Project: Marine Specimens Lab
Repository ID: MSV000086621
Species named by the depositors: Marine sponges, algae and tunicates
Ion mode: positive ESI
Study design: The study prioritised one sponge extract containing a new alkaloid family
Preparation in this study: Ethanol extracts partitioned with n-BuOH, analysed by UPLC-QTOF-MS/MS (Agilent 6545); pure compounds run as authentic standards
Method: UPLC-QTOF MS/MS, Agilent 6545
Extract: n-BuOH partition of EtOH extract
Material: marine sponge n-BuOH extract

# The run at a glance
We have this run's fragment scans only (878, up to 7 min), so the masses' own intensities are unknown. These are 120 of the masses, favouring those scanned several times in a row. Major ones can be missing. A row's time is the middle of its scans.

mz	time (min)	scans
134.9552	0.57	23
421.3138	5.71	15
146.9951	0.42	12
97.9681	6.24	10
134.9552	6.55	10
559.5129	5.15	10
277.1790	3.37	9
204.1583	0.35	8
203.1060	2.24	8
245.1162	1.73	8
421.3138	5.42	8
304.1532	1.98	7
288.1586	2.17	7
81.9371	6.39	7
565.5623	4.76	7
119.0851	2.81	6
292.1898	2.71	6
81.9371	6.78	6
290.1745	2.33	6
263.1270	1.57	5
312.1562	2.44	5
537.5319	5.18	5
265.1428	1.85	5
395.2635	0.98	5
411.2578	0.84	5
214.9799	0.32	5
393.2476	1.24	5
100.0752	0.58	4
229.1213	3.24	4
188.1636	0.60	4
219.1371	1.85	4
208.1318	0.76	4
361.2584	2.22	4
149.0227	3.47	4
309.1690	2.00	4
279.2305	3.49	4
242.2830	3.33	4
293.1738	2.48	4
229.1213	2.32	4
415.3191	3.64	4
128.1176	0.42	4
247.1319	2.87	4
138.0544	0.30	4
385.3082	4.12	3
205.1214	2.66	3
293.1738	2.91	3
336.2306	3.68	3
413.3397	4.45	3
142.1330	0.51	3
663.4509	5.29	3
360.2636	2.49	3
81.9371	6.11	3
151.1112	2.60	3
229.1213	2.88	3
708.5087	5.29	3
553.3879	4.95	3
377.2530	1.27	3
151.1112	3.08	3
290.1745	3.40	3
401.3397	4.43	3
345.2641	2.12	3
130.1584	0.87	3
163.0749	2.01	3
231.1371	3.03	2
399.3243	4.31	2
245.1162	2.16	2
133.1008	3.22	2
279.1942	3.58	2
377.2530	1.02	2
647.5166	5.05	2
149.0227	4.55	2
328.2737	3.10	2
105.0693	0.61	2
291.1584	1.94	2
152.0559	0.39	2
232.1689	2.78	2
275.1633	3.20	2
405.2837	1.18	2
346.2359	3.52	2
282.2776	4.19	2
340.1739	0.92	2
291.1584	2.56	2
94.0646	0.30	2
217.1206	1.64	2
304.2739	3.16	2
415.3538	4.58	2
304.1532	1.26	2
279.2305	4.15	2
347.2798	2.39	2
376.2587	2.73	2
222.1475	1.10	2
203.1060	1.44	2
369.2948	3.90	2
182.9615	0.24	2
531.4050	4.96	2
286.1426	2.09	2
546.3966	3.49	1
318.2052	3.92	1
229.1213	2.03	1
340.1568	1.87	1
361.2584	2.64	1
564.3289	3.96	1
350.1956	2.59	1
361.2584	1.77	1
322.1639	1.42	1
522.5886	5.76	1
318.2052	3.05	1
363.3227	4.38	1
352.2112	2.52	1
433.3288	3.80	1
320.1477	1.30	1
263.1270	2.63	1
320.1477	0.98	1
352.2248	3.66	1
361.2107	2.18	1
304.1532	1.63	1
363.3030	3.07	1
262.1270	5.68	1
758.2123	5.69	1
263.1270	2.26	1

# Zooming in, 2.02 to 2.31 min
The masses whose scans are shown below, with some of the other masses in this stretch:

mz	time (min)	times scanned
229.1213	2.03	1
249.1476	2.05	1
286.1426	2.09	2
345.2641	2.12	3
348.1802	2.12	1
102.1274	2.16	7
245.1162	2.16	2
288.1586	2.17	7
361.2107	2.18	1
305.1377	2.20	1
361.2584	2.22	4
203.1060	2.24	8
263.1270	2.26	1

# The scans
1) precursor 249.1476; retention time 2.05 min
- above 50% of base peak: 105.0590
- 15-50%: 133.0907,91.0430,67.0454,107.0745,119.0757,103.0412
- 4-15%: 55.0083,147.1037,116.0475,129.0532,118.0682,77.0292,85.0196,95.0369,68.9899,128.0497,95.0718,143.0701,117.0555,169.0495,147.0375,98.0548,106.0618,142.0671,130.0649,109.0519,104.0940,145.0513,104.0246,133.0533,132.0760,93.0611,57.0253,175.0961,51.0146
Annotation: The ion is C15H21O3+. This scan alone may not settle the call. Some main peaks are unassigned, so the spectrum may be mixed.

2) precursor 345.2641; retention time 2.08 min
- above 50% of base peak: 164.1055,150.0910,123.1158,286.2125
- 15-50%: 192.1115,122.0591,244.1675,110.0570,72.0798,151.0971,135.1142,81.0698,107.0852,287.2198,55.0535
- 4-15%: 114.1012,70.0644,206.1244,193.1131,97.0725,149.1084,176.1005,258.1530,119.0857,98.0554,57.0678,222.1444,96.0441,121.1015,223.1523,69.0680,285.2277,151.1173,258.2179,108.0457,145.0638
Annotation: Fragments with one fitting formula: 121.1015 C9H13+, 119.0857 C9H11+, 114.1012 C5H12N3+, 81.0698 C6H9+, 72.0798 C4H10N+, 70.0644 C4H8N+, 55.0535 C4H7+. Candidate ion formulas, none certain: C20H33N4O+, score 0.11.

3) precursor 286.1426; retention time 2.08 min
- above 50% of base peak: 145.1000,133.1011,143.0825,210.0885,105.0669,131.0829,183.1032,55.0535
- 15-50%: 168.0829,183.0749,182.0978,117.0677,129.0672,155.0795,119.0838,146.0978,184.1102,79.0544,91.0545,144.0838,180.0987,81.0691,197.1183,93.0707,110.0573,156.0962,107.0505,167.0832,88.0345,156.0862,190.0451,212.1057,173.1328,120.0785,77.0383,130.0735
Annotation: Ion formula probably C17H20NO3+. Some main peaks are unassigned, so the spectrum may be mixed.

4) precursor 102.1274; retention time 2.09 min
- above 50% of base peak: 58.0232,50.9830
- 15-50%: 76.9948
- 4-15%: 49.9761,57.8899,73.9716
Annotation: Ion formula probably C6H16N+. Some main peaks are unassigned, so the spectrum may be mixed.

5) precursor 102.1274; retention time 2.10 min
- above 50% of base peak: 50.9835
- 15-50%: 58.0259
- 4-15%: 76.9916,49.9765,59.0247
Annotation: Ion formula probably C6H16N+. Some main peaks are unassigned, so the spectrum may be mixed.

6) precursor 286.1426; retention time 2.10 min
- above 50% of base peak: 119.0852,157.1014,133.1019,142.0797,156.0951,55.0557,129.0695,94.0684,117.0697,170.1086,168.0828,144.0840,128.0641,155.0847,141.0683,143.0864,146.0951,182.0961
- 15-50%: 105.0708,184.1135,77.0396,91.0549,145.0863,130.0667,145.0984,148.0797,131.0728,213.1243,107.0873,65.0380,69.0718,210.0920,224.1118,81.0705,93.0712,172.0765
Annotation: C17H20NO3+; most likely C17H19NO3 as [M+H]+. No structure assigned. Confidence 0.80.
Assigned peaks:
65.0380 = C5H5+
77.0396 = C6H5+
81.0705 = C6H9+
91.0549 = C7H7+ (loss of C10H13NO3)
93.0712 = C7H9+ (loss of C10H11NO3)
105.0708 = C8H9+ (loss of C9H11NO3)
117.0697 = C9H9+ (loss of C8H11NO3)
119.0852 = C9H11+ (loss of C8H9NO3)
129.0695 = C10H9+ (loss of C7H11NO3)
133.1019 = C10H13+ (loss of C7H7NO3)
141.0683 = C11H9+ (loss of C6H11NO3)
143.0864 = C11H11+ (loss of C6H9NO3)
145.0863 = C7H13O3+ (loss of C10H7N)
146.0951 = C10H12N+ (loss of C7H8O3)
155.0847 = C12H11+ (loss of C5H9NO3)
157.1014 = C12H13+ (loss of C5H7NO3)
172.0765 = C11H10NO+ (loss of C6H10O2)
182.0961 = C13H12N+ (loss of C4H8O3)
184.1135 = C13H14N+ (loss of C4H6O3)
210.0920 = C14H12NO+ (loss of C3H8O2)

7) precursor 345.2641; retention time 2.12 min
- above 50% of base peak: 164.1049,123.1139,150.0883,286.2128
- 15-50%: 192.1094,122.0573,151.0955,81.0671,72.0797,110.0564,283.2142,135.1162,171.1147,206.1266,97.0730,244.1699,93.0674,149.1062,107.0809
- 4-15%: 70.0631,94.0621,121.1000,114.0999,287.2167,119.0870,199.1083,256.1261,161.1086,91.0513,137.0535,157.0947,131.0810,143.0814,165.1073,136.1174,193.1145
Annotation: Fragments with one fitting formula: 72.0797 C4H10N+.

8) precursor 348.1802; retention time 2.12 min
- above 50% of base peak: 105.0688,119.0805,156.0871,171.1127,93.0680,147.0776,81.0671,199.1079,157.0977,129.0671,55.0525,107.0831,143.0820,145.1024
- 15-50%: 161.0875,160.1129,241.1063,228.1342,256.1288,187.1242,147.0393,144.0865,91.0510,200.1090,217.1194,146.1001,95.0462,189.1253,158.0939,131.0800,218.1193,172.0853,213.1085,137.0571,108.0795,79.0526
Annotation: Ion formula probably C19H26NO5+. This spectrum alone may not be enough to confirm it. Some main peaks are unassigned, so the spectrum may be mixed.

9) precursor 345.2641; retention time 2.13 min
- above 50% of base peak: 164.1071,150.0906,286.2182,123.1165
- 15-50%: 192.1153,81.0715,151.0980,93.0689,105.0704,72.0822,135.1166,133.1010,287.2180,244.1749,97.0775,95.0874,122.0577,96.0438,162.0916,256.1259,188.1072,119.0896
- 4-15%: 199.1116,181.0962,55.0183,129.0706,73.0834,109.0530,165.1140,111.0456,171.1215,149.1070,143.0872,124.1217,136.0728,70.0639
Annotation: Fragments with one fitting formula: 135.1166 C10H15+, 133.1010 C10H13+, 129.0706 C10H9+, 105.0704 C8H9+, 70.0639 C4H8N+, 55.0183 C3H3O+.

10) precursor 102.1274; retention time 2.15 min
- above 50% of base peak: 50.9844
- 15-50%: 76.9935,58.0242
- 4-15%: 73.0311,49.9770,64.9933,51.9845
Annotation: Ion formula probably C6H16N+. Some main peaks are unassigned, so the spectrum may be mixed.

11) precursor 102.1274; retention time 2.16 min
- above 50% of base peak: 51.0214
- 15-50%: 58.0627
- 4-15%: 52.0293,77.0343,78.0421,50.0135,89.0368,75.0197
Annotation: The ion is C6H16N+. This scan alone may not settle the call.

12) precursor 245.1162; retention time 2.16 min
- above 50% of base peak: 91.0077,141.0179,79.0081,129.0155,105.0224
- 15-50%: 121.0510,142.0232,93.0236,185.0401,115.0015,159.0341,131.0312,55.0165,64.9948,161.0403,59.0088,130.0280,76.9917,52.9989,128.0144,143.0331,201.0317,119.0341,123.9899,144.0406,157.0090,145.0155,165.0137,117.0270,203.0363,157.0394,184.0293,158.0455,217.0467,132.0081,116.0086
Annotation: The ion is C15H17O3+. This scan alone may not settle the call. Some main peaks are unassigned, so the spectrum may be mixed.

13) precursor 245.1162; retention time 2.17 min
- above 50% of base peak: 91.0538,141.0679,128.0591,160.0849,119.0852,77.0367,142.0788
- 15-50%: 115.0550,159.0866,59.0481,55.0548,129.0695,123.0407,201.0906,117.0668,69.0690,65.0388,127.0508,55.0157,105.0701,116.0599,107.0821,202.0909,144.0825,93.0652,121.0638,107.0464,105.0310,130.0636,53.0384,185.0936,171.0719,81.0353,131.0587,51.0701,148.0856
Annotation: The ion is C15H17O3+. Some main peaks are unassigned, so the spectrum may be mixed.

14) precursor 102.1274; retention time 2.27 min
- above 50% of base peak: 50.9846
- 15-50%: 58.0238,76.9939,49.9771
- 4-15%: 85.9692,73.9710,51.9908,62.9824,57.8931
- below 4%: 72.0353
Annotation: Ion formula probably C6H16N+. Some main peaks are unassigned, so the spectrum may be mixed.

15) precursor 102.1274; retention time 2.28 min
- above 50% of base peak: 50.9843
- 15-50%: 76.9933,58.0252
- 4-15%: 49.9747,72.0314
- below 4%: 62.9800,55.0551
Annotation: Ion formula probably C6H16N+. Some main peaks are unassigned, so the spectrum may be mixed.

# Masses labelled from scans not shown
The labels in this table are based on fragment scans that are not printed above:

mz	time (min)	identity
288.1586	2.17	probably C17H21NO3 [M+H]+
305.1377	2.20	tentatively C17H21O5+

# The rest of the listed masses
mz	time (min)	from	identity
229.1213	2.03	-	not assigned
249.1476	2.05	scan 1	probably C15H21O3+ (the spectrum may be mixed)
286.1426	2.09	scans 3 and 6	probably C17H19NO3 [M+H]+
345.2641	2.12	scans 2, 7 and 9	not assigned
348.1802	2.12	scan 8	tentatively C19H26NO5+ (the spectrum may be mixed)
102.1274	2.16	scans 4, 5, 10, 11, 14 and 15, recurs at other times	tentatively C6H16N+ (the spectrum may be mixed) (perhaps background, or a peak's tail)
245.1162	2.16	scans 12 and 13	probably C15H17O3+ (the spectrum may be mixed)
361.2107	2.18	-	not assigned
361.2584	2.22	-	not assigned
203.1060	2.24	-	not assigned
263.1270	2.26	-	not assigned